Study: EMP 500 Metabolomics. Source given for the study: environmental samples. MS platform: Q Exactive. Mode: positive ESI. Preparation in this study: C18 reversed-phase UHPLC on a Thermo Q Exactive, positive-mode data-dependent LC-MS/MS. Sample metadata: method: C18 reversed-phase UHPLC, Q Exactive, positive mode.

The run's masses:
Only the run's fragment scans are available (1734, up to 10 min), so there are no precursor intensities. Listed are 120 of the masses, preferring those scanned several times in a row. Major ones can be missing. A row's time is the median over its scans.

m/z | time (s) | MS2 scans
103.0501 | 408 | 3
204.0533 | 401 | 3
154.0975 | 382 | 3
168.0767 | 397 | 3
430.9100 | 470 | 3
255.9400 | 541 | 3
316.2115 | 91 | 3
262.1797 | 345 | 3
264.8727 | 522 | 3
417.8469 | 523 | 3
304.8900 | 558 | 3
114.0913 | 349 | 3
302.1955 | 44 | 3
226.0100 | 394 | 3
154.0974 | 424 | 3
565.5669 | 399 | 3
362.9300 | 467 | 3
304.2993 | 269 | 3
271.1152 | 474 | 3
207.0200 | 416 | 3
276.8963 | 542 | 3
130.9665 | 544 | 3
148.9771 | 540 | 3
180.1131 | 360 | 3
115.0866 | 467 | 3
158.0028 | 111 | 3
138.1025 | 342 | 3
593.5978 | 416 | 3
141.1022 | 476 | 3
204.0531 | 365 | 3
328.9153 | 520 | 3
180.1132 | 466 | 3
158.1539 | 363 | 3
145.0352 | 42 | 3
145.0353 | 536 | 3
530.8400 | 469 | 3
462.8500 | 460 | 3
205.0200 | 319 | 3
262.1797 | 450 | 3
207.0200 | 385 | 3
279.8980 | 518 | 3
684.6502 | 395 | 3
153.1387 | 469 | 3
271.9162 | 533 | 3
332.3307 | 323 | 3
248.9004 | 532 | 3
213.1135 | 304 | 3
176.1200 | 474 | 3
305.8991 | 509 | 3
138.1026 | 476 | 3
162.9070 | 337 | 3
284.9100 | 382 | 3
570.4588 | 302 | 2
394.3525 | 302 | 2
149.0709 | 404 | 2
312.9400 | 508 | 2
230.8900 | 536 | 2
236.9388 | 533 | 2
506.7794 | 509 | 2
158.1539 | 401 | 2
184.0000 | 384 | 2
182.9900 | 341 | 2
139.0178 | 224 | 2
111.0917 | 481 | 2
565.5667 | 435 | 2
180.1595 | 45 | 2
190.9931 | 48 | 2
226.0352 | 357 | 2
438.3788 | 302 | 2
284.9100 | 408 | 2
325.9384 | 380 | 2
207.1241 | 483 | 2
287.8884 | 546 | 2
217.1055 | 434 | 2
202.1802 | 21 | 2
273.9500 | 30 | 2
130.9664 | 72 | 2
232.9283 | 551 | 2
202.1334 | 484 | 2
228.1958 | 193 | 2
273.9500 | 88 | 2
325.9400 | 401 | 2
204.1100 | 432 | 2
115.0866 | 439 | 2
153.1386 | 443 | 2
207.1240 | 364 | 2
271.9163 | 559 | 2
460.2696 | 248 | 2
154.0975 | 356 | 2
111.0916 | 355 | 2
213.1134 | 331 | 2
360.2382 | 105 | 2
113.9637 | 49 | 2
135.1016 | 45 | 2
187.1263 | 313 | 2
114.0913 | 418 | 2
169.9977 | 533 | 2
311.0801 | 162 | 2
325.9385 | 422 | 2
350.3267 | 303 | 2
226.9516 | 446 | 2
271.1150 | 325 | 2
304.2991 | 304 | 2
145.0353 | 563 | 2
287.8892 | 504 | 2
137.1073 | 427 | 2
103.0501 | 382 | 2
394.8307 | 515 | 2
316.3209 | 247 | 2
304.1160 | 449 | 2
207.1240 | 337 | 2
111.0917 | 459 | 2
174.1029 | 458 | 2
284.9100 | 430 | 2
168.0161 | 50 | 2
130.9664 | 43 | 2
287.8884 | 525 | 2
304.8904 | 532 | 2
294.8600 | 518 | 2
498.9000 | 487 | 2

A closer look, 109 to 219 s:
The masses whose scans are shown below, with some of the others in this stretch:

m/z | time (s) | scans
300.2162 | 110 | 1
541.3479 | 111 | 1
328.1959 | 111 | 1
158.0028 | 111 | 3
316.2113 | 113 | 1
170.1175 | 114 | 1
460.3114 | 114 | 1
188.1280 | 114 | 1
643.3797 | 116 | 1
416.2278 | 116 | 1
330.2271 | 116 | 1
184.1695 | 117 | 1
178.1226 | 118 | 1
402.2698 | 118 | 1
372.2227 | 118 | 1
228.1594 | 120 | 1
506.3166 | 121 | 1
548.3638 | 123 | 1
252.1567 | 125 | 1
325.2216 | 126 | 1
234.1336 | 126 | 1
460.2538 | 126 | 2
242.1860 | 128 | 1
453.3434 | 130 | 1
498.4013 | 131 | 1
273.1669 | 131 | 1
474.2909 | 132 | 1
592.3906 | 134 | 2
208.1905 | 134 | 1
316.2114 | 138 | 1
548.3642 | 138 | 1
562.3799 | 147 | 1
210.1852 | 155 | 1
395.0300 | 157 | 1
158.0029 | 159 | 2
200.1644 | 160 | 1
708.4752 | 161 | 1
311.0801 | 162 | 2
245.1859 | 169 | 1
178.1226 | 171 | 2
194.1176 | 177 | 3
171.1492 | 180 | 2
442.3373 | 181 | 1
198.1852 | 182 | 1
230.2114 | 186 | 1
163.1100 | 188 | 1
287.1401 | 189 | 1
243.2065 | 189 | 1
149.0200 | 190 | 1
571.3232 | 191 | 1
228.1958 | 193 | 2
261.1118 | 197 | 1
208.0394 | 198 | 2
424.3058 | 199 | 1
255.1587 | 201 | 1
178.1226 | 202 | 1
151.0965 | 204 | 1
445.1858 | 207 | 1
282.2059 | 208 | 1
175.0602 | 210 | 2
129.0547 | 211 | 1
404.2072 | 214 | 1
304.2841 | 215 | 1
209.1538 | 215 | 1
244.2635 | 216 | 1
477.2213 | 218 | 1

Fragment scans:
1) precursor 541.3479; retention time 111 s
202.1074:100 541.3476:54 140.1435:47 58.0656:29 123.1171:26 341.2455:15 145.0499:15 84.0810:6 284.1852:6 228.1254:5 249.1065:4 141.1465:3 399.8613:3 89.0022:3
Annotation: Likely formula C28H48N2O8 ([M+H]+, ion C28H49N2O8+). Confidence 0.90.
Possible structures for C28H48N2O8 [M+H]+ (probability):
  CC1(C)CC(OC(=O)CCC(=O)OCCOC(=O)CCC(=O)OC2CC(C)(C)NC(C)(C)C2)CC(C)(C)N1 (in silico) 0.16
  other 0.84
Peak assignments:
  58.0656 = C3H8N+
  84.0810 = C5H10N+
  123.1171 = C9H15+
  140.1435 = C9H18N+
  145.0499 = C6H9O4+
  202.1074 = C9H16NO4+
  284.1852 = C15H26NO4+
  341.2455 = C18H33N2O4+
  541.3476 = C28H49N2O8+ (precursor)

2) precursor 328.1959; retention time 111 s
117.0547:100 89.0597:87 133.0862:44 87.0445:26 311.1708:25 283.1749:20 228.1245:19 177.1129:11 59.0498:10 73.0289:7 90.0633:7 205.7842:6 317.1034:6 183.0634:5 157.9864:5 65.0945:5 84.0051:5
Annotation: Likely formula C13H26O8 ([M+NH4]+, ion C13H30NO8+). Confidence 0.97.
Possible structures for C13H26O8 [M+NH4]+ (probability):
  O=COCCOCCOCCOCCOCCOCCO 0.45
  COC(=O)COCCOCCOCCOCCOCCO 0.11
  other 0.44
Peak assignments:
  59.0498 = C3H7O+
  73.0289 = C3H5O2+
  87.0445 = C4H7O2+
  89.0597 = C4H9O2+
  117.0547 = C5H9O3+
  133.0862 = C6H13O3+
  177.1129 = C8H17O4+
  228.1245 = C11H18NO4+
  283.1749 = C12H27O7+ loss of CH3NO
  311.1708 = C13H27O8+ loss of NH3

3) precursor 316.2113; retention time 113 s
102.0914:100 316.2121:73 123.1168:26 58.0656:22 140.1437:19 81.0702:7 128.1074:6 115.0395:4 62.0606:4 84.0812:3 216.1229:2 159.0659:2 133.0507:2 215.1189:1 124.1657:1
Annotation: Likely formula C16H29NO5 ([M+H]+, ion C16H30NO5+). Confidence 0.97.
Possible structures for C16H29NO5 [M+H]+ (probability):
  COC(=O)CCC(=O)OCCN1C(C)(C)CC(O)CC1(C)C 0.50
  C=C(CC(=O)OC)OOCCN1C(C)(C)CC(O)CC1(C)C 0.06
  other 0.44
Peak assignments:
  58.0656 = C3H8N+
  81.0702 = C6H9+
  102.0914 = C5H12NO+
  123.1168 = C9H15+
  128.1074 = C7H14NO+
  140.1437 = C9H18N+
  316.2121 = C16H30NO5+ (precursor)

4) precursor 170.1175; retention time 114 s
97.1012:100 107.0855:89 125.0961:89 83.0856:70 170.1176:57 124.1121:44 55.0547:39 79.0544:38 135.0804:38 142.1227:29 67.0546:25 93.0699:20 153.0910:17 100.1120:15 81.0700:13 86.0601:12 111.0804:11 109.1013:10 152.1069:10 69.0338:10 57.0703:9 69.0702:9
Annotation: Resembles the [M+H-H2O]+ spectrum of Azelaic acid (O=C(O)CCCCCCCC(=O)O, m/z 171.1016); the precursor differs by +HN -O. (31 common, 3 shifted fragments) That gives C9H16NO2+. Probably O replaced by NH (such as acid to amide); the site is not known. The link is tentative.
Peak assignments:
  55.0547 = C4H7+
  67.0546 = C5H7+
  69.0338 = C4H5O+
  69.0702 = C5H9+
  79.0544 = C6H7+ loss of C3H9NO2
  81.0700 = C6H9+ loss of C3H7NO2
  83.0856 = C6H11+ loss of C3H5NO2
  93.0699 = C7H9+ loss of C2H7NO2
  97.1012 = C7H13+ loss of C2H3NO2
  100.1120 = C6H14N+ loss of C3H2O2
  107.0855 = C8H11+ loss of CH5NO2
  111.0804 = C7H11O+ loss of C2H5NO
  124.1121 = C8H14N+ loss of CH2O2
  125.0961 = C8H13O+ loss of CH3NO
  135.0804 = C9H11O+ loss of H2O + NH3
  152.1069 = C9H14NO+ loss of H2O
  153.0910 = C9H13O2+ loss of NH3
  170.1176 = C9H16NO2+ (precursor)

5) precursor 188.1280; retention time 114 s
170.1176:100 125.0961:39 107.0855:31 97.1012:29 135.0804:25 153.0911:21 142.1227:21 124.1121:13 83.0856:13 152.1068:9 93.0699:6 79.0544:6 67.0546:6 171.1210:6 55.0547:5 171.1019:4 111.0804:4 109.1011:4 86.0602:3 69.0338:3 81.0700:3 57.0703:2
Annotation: Tentatively 9-amino-9-oxononanoic acid, NC(=O)CCCCCCCC(=O)O (C9H17NO3, [M+H]+). Confidence 0.53. Class: Fatty Acyls.
Possible structures for C9H17NO3 [M+H]+ (probability):
  9-amino-9-oxononanoic acid, NC(=O)CCCCCCCC(=O)O 0.53
  8-amino-7-oxononanoic acid, CC(N)C(=O)CCCCCC(=O)O 0.07
  8-amino-2-methyl-8-oxooctanoic acid, CC(CCCCCC(N)=O)C(=O)O 0.05
  other 0.35
Peak assignments:
  55.0547 = C4H7+
  67.0546 = C5H7+
  79.0544 = C6H7+
  83.0856 = C6H11+
  93.0699 = C7H9+
  97.1012 = C7H13+ loss of C2H5NO3
  107.0855 = C8H11+
  111.0804 = C7H11O+ loss of C2H7NO2
  124.1121 = C8H14N+ loss of CH2O2 + H2O
  125.0961 = C8H13O+ loss of CH5NO2
  135.0804 = C9H11O+ loss of 2 H2O + NH3
  142.1227 = C8H16NO+ loss of CH2O2
  152.1068 = C9H14NO+ loss of 2 H2O
  153.0911 = C9H13O2+ loss of H2O + NH3
  170.1176 = C9H16NO2+ loss of H2O
  171.1019 = C9H15O3+ loss of NH3

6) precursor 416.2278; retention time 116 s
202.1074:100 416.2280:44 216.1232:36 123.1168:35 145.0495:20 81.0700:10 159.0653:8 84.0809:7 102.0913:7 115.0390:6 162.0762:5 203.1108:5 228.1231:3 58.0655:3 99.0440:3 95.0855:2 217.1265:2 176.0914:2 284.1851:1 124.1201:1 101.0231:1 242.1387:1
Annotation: Likely formula C20H33NO8 ([M+H]+, ion C20H34NO8+). Confidence 0.94.
Peak assignments:
  81.0700 = C6H9+
  84.0809 = C5H10N+
  102.0913 = C5H12NO+
  115.0390 = C5H7O3+
  123.1168 = C9H15+
  145.0495 = C6H9O4+
  159.0653 = C7H11O4+
  162.0762 = C6H12NO4+
  202.1074 = C9H16NO4+
  216.1232 = C10H18NO4+
  416.2280 = C20H34NO8+ (precursor)

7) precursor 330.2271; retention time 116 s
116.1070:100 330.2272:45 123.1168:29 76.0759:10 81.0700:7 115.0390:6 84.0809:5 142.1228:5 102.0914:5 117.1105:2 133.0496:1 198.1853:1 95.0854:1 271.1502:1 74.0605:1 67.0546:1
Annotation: Likely formula C17H31NO5 ([M+H]+, ion C17H32NO5+). Confidence 0.97.
Possible structures for C17H31NO5 [M+H]+ (probability):
  COCCN1C(C)(C)CC(OC(=O)CCCC(=O)O)CC1(C)C (in silico) 0.09
  COCCN1C(C)(C)CC(OC(=O)CCC(=O)OC)CC1(C)C (in silico) 0.06
  other 0.85
Peak assignments:
  76.0759 = C3H10NO+
  81.0700 = C6H9+
  84.0809 = C5H10N+
  102.0914 = C5H12NO+
  115.0390 = C5H7O3+
  116.1070 = C6H14NO+
  123.1168 = C9H15+
  142.1228 = C8H16NO+
  330.2272 = C17H32NO5+ (precursor)

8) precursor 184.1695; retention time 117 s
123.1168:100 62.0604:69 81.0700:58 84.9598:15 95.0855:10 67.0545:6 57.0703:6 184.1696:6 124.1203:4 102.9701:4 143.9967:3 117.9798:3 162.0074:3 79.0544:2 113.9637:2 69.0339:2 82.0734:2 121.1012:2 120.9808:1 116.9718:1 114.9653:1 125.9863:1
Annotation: Ion formula C11H22NO+; adduct and structure open. Confidence 0.99.
Peak assignments:
  57.0703 = C4H9+
  62.0604 = C2H8NO+
  67.0545 = C5H7+
  81.0700 = C6H9+
  95.0855 = C7H11+ loss of C4H11NO
  123.1168 = C9H15+ loss of C2H7NO
  184.1696 = C11H22NO+ (precursor)

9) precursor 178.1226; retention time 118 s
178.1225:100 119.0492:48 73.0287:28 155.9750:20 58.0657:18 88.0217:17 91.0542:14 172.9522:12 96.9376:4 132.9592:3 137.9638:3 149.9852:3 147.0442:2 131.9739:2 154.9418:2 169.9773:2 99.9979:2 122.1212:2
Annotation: Ion formula C11H16NO+; adduct and structure open. Confidence 1.00.
Possible structures for C11H16NO [M]+ (probability):
  trimethyl(phenacyl)azanium, C[N+](C)(C)CC(=O)c1ccccc1 0.40
  (2-formylphenyl)methyl-trimethylazanium, C[N+](C)(C)Cc1ccccc1C=O 0.14
  (3-formylphenyl)methyl-trimethylazanium, C[N+](C)(C)Cc1cccc(C=O)c1 0.10
  (4-formylphenyl)methyl-trimethylazanium, C[N+](C)(C)Cc1ccc(C=O)cc1 0.03
  other 0.33
Peak assignments:
  58.0657 = C3H8N+
  91.0542 = C7H7+ loss of C4H9NO
  119.0492 = C8H7O+ loss of C3H9N
  178.1225 = C11H16NO+ (precursor)

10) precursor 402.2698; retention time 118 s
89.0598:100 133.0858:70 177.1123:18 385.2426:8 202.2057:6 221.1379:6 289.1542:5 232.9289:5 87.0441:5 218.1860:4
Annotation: Likely formula C17H36O9 ([M+NH4]+, ion C17H40NO9+). Confidence 0.98.
Possible structures for C17H36O9 [M+NH4]+ (probability):
  COCCOCCOCCOCCOCCOCCOCCOCCO 0.23
  OCCOCCOCCOCCCOCCOCCOCCOCCO (in silico) 0.06
  OCCOCCOCCCOCCOCCOCCOCCOCCO (in silico) 0.03
  other 0.68
Peak assignments:
  87.0441 = C4H7O2+
  89.0598 = C4H9O2+
  133.0858 = C6H13O3+
  177.1123 = C8H17O4+
  221.1379 = C10H21O5+
  385.2426 = C17H37O9+ loss of NH3

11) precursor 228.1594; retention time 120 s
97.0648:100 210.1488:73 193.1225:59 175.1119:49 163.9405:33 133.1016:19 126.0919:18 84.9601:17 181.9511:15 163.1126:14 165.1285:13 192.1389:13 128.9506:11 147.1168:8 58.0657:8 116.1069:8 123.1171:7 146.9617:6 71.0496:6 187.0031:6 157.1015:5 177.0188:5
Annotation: Ion formula C12H22NO3+; adduct and structure open. Confidence 1.00.
Peak assignments:
  71.0496 = C4H7O+
  97.0648 = C6H9O+
  123.1171 = C9H15+
  133.1016 = C10H13+
  147.1168 = C11H15+
  157.1015 = C12H13+
  163.1126 = C11H15O+
  165.1285 = C11H17O+ loss of CH5NO2
  175.1119 = C12H15O+ loss of 2 H2O + NH3
  192.1389 = C12H18NO+ loss of 2 H2O
  193.1225 = C12H17O2+ loss of H2O + NH3
  210.1488 = C12H20NO2+ loss of H2O

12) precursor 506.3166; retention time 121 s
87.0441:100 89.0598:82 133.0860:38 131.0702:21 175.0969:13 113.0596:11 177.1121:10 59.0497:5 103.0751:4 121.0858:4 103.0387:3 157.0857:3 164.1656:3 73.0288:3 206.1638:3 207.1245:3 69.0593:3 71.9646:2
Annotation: Tentative composition C21H48NO12+. Confidence 0.69. Class: Organooxygen compounds.
Possible structures for C21H44O12 [M+NH4]+ (probability):
  OCCOCCOCC(COCCOCCO)(COCCOCCO)COCCOCCO 0.10
  COC(O)COCCOCCOCCOCCOCCOCCOCCOCCOCCO 0.05
  other 0.85
Peak assignments:
  59.0497 = C3H7O+
  87.0441 = C4H7O2+
  89.0598 = C4H9O2+
  103.0751 = C5H11O2+
  113.0596 = C6H9O2+
  121.0858 = C5H13O3+
  131.0702 = C6H11O3+
  133.0860 = C6H13O3+
  175.0969 = C8H15O4+
  177.1121 = C8H17O4+

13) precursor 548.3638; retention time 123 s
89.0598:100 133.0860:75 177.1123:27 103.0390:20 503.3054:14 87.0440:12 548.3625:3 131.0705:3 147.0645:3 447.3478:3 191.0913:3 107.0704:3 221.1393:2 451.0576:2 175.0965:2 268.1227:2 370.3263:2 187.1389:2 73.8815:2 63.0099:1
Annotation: Likely formula C24H50O12 ([M+NH4]+, ion C24H54NO12+). Confidence 0.95.
Peak assignments:
  87.0440 = C4H7O2+
  89.0598 = C4H9O2+
  103.0390 = C4H7O3+
  133.0860 = C6H13O3+
  177.1123 = C8H17O4+
  503.3054 = C22H47O12+ loss of C2H7N
  548.3625 = C24H54NO12+ (precursor)

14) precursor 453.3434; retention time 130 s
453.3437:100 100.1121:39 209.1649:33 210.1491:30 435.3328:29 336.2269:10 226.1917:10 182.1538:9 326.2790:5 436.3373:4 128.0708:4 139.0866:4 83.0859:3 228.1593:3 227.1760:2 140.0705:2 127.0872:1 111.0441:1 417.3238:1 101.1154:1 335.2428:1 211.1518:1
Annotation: Ion formula C24H45N4O4+; adduct and structure open. Confidence 1.00.
Peak assignments:
  83.0859 = C6H11+
  100.1121 = C6H14N+
  128.0708 = C6H10NO2+
  139.0866 = C7H11N2O+
  182.1538 = C11H20NO+
  209.1649 = C12H21N2O+
  210.1491 = C12H20NO2+
  226.1917 = C12H24N3O+
  228.1593 = C12H22NO3+
  326.2790 = C18H36N3O2+
  336.2269 = C18H30N3O3+
  435.3328 = C24H43N4O3+ loss of H2O
  453.3437 = C24H45N4O4+ (precursor)

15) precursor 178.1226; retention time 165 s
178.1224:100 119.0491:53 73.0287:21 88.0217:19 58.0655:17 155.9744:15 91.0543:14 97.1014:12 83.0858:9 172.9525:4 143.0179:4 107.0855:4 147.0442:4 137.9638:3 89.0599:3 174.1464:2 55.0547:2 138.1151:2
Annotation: Ion formula C11H16NO+; adduct and structure open. Confidence 1.00.
Possible structures for C11H16NO [M]+ (probability):
  trimethyl(phenacyl)azanium, C[N+](C)(C)CC(=O)c1ccccc1 0.40
  (2-formylphenyl)methyl-trimethylazanium, C[N+](C)(C)Cc1ccccc1C=O 0.14
  (3-formylphenyl)methyl-trimethylazanium, C[N+](C)(C)Cc1cccc(C=O)c1 0.10
  (4-formylphenyl)methyl-trimethylazanium, C[N+](C)(C)Cc1ccc(C=O)cc1 0.03
  other 0.33
Peak assignments:
  55.0547 = C4H7+
  58.0655 = C3H8N+
  83.0858 = C6H11+ loss of C5H5NO
  91.0543 = C7H7+ loss of C4H9NO
  97.1014 = C7H13+ loss of C4H3NO
  107.0855 = C8H11+ loss of C3H5NO
  119.0491 = C8H7O+ loss of C3H9N
  178.1224 = C11H16NO+ (precursor)

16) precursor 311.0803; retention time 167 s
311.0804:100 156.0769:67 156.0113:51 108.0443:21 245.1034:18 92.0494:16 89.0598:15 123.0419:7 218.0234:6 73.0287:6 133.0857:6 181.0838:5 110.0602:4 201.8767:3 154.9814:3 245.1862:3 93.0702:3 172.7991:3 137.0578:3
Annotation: Formula C12H14N4O4S, ion [M+H]+. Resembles Sulfadimethoxine (COc1cc(NS(=O)(=O)c2ccc(N)cc2)nc(OC)n1) but not peak for peak; possibly an isomer. Could also be Sulfadoxine (COc1ncnc(NS(=O)(=O)c2ccc(N)cc2)c1OC).
Peak assignments:
  92.0494 = C6H6N+
  108.0443 = C6H6NO+
  110.0602 = C6H8NO+
  156.0113 = C6H6NO2S+
  156.0769 = C6H10N3O2+
  218.0234 = C6H8N3O4S+ loss of C6H7N
  245.1034 = C12H13N4O2+ loss of H2O2S
  311.0804 = C12H15N4O4S+ (precursor)

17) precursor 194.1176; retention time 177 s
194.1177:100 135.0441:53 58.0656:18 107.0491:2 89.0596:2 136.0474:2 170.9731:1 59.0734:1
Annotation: Likely formula C11H16NO2 ([M]+, ion C11H16NO2+). Confidence 0.88.
Possible structures for C11H16NO2 [M]+ (probability):
  (4-carboxyphenyl)methyl-trimethylazanium, C[N+](C)(C)Cc1ccc(C(=O)O)cc1 0.57
  (3-carboxyphenyl)methyl-trimethylazanium, C[N+](C)(C)Cc1cccc(C(=O)O)c1 0.06
  other 0.37
Peak assignments:
  58.0656 = C3H8N+
  107.0491 = C7H7O+ loss of C4H9NO
  135.0441 = C8H7O2+ loss of C3H9N
  194.1177 = C11H16NO2+ (precursor)

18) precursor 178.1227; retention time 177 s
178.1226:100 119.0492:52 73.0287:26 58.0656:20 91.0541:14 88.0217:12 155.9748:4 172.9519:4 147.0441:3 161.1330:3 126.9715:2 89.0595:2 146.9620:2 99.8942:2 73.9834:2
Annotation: Ion formula C11H16NO+; adduct and structure open. Confidence 1.00.
Possible structures for C11H16NO [M]+ (probability):
  trimethyl(phenacyl)azanium, C[N+](C)(C)CC(=O)c1ccccc1 0.40
  (2-formylphenyl)methyl-trimethylazanium, C[N+](C)(C)Cc1ccccc1C=O 0.14
  (3-formylphenyl)methyl-trimethylazanium, C[N+](C)(C)Cc1cccc(C=O)c1 0.10
  (4-formylphenyl)methyl-trimethylazanium, C[N+](C)(C)Cc1ccc(C=O)cc1 0.03
  other 0.33
Peak assignments:
  58.0656 = C3H8N+
  91.0541 = C7H7+ loss of C4H9NO
  119.0492 = C8H7O+ loss of C3H9N
  178.1226 = C11H16NO+ (precursor)

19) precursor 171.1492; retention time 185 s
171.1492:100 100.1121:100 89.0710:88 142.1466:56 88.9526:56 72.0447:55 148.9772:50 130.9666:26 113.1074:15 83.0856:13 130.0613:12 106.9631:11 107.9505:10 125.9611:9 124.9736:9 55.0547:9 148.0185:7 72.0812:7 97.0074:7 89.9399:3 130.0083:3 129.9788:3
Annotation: Likely formula C9H18N2O ([M+H]+, ion C9H19N2O+). Confidence 0.90.
Possible structures for C9H18N2O [M+H]+ (probability):
  3-Cyclohexyl-1,1-dimethylurea, CN(C)C(=O)NC1CCCCC1 0.33
  1-Cyclohexyl-3-ethylurea, CCNC(=O)NC1CCCCC1 0.04
  other 0.63
Peak assignments:
  55.0547 = C4H7+
  72.0447 = C3H6NO+ loss of C6H13N
  72.0812 = C4H10N+ loss of C5H9NO
  83.0856 = C6H11+ loss of C3H8N2O
  89.0710 = C3H9N2O+ loss of C6H10
  100.1121 = C6H14N+ loss of C3H5NO
  113.1074 = C6H13N2+ loss of C3H6O
  171.1492 = C9H19N2O+ (precursor)

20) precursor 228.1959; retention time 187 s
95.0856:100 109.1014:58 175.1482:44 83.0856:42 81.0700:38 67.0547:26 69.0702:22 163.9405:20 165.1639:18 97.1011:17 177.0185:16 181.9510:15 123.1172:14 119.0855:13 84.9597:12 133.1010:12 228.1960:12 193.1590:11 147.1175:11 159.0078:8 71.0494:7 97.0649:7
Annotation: Ion formula C13H26NO2+; adduct and structure open. Confidence 1.00.
Peak assignments:
  67.0547 = C5H7+
  69.0702 = C5H9+
  71.0494 = C4H7O+
  81.0700 = C6H9+
  83.0856 = C6H11+
  95.0856 = C7H11+
  97.0649 = C6H9O+
  97.1011 = C7H13+
  109.1014 = C8H13+
  119.0855 = C9H11+
  123.1172 = C9H15+
  133.1010 = C10H13+
  147.1175 = C11H15+
  165.1639 = C12H21+ loss of CH5NO2
  175.1482 = C13H19+ loss of 2 H2O + NH3
  193.1590 = C13H21O+ loss of H2O + NH3
  228.1960 = C13H26NO2+ (precursor)

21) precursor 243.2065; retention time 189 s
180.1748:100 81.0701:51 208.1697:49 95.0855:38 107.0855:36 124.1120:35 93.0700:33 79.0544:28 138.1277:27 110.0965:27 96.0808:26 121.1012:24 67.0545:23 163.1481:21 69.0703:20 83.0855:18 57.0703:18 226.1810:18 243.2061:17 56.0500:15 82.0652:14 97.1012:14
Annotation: Likely formula C13H23NO2 ([M+NH4]+, ion C13H27N2O2+). Confidence 0.73.
Possible structures for C13H23NO2 [M+NH4]+ (probability):
  12-cyanododecanoic acid, N#CCCCCCCCCCCCC(=O)O 0.32
  other 0.68
Peak assignments:
  56.0500 = C3H6N+
  57.0703 = C4H9+
  67.0545 = C5H7+
  69.0703 = C5H9+
  79.0544 = C6H7+
  81.0701 = C6H9+
  82.0652 = C5H8N+
  83.0855 = C6H11+
  93.0700 = C7H9+
  95.0855 = C7H11+
  96.0808 = C6H10N+
  97.1012 = C7H13+
  107.0855 = C8H11+
  110.0965 = C7H12N+
  121.1012 = C9H13+
  124.1120 = C8H14N+
  138.1277 = C9H16N+
  163.1481 = C12H19+
  180.1748 = C12H22N+ loss of CH5NO2
  208.1697 = C13H22NO+ loss of H2O + NH3
  226.1810 = C13H24NO2+ loss of NH3
  243.2061 = C13H27N2O2+ (precursor)

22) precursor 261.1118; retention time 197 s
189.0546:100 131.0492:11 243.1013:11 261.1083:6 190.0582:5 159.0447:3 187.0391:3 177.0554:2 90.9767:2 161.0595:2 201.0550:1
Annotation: Ion formula C15H17O4+; adduct and structure open. Confidence 1.00.
Peak assignments:
  131.0492 = C9H7O+
  189.0546 = C11H9O3+ loss of C4H8O
  243.1013 = C15H15O3+ loss of H2O

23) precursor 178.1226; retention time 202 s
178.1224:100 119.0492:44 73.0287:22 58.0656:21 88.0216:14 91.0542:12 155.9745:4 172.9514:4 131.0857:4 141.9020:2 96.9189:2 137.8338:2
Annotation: Ion formula C11H16NO+; adduct and structure open. Confidence 1.00.
Possible structures for C11H16NO [M]+ (probability):
  trimethyl(phenacyl)azanium, C[N+](C)(C)CC(=O)c1ccccc1 0.40
  (2-formylphenyl)methyl-trimethylazanium, C[N+](C)(C)Cc1ccccc1C=O 0.14
  (3-formylphenyl)methyl-trimethylazanium, C[N+](C)(C)Cc1cccc(C=O)c1 0.10
  (4-formylphenyl)methyl-trimethylazanium, C[N+](C)(C)Cc1ccc(C=O)cc1 0.03
  other 0.33
Peak assignments:
  58.0656 = C3H8N+
  91.0542 = C7H7+ loss of C4H9NO
  119.0492 = C8H7O+ loss of C3H9N
  131.0857 = C10H11+ loss of CH5NO
  178.1224 = C11H16NO+ (precursor)

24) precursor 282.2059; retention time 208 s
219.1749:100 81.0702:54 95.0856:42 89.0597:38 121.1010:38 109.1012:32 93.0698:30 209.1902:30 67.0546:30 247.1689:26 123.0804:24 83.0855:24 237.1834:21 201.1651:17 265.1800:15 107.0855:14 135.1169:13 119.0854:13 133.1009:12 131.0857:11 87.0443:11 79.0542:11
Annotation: Ion formula C16H28NO3+; adduct and structure open. Confidence 0.98.
Peak assignments:
  67.0546 = C5H7+
  79.0542 = C6H7+
  81.0702 = C6H9+
  83.0855 = C6H11+
  87.0443 = C4H7O2+
  93.0698 = C7H9+
  95.0856 = C7H11+
  107.0855 = C8H11+
  109.1012 = C8H13+
  119.0854 = C9H11+
  121.1010 = C9H13+
  123.0804 = C8H11O+
  131.0857 = C10H11+
  133.1009 = C10H13+
  135.1169 = C10H15+
  209.1902 = C14H25O+ loss of C2H3NO2
  219.1749 = C15H23O+ loss of CH5NO2
  247.1689 = C16H23O2+ loss of H2O + NH3
  265.1800 = C16H25O3+ loss of NH3

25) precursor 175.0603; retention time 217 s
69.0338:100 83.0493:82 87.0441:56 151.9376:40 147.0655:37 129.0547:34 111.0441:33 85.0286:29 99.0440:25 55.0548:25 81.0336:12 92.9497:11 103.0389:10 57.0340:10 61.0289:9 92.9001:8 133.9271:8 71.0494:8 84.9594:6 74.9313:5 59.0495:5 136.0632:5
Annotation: Ion formula C7H11O5+; adduct and structure open. Confidence 1.00.
Peak assignments:
  55.0548 = C4H7+
  57.0340 = C3H5O+
  59.0495 = C3H7O+
  61.0289 = C2H5O2+
  69.0338 = C4H5O+
  71.0494 = C4H7O+
  81.0336 = C5H5O+ loss of C2H6O4
  83.0493 = C5H7O+ loss of C2H4O4
  85.0286 = C4H5O2+ loss of C3H6O3
  87.0441 = C4H7O2+ loss of C3H4O3
  99.0440 = C5H7O2+ loss of C2H4O3
  103.0389 = C4H7O3+ loss of C3H4O2
  111.0441 = C6H7O2+ loss of CH2O2 + H2O
  129.0547 = C6H9O3+ loss of CH2O2
  147.0655 = C6H11O4+ loss of CO

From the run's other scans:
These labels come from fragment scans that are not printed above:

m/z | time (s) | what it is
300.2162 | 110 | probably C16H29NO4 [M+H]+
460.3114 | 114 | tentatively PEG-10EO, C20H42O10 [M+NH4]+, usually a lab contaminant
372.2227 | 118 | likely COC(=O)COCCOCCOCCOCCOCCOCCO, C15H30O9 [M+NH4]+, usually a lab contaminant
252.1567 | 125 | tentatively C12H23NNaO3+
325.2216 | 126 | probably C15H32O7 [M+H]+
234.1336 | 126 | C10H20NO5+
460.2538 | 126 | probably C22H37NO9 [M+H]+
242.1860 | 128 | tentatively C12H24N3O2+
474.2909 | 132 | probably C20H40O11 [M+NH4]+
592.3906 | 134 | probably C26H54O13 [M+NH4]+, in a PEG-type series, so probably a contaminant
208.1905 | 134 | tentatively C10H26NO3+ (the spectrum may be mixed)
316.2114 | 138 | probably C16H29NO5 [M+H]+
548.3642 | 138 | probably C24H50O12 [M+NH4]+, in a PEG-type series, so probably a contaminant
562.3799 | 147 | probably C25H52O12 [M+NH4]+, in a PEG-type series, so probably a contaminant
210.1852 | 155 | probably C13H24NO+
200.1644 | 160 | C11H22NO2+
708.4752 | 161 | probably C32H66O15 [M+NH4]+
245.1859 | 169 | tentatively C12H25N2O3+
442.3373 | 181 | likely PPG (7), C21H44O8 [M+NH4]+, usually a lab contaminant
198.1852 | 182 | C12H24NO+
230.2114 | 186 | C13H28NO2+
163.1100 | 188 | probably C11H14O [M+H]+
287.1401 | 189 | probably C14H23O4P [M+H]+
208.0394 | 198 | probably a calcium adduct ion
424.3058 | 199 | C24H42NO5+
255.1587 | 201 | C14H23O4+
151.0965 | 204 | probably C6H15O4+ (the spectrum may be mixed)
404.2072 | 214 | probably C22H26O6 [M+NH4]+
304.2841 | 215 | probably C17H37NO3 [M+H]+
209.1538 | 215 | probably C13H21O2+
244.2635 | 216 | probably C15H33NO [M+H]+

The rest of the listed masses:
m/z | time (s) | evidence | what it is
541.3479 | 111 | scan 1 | probably C28H48N2O8 [M+H]+
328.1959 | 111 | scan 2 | probably C13H26O8 [M+NH4]+
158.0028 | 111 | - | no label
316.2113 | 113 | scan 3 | probably C16H29NO5 [M+H]+
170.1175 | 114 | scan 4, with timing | probably [M+H-H2O]+ of the molecule that gives 188.1280 (tentatively 9-amino-9-oxononanoic acid)
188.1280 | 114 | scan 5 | tentatively 9-amino-9-oxononanoic acid, C9H17NO3 [M+H]+
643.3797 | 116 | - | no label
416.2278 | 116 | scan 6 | probably C20H33NO8 [M+H]+
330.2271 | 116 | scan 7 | probably C17H31NO5 [M+H]+
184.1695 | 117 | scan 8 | C11H22NO+
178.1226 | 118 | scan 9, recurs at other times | C11H16NO+ (perhaps background, or a peak's tail)
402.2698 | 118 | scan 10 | probably C17H36O9 [M+NH4]+
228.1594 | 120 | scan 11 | C12H22NO3+
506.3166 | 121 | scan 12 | tentatively C21H48NO12+
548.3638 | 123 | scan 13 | probably C24H50O12 [M+NH4]+, in a PEG-type series, so probably a contaminant
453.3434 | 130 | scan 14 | C24H45N4O4+
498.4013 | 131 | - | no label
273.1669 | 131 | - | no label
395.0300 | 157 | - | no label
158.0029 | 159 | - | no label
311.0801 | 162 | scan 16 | tentatively Sulfadimethoxine or an isomer, C12H14N4O4S [M+H]+, often an added standard
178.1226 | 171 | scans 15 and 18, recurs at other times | C11H16NO+ (perhaps background, or a peak's tail)
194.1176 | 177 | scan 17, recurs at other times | probably C11H16NO2 [M]+ (perhaps background, or a peak's tail)
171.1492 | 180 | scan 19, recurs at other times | probably C9H18N2O [M+H]+ (perhaps background, or a peak's tail)
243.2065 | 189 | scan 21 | probably C13H23NO2 [M+NH4]+
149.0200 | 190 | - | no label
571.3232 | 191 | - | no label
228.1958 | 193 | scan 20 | C13H26NO2+
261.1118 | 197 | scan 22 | C15H17O4+
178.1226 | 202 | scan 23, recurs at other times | C11H16NO+ (perhaps background, or a peak's tail)
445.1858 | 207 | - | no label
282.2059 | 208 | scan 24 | C16H28NO3+
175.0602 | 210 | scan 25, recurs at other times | C7H11O5+ (perhaps background, or a peak's tail)
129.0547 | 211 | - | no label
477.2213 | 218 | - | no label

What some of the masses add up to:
- At 114 s, 2 masses probably come from one molecule, tentatively 9-amino-9-oxononanoic acid (C9H17NO3): 188.1280 [M+H]+ and 170.1175 [M+H-H2O]+.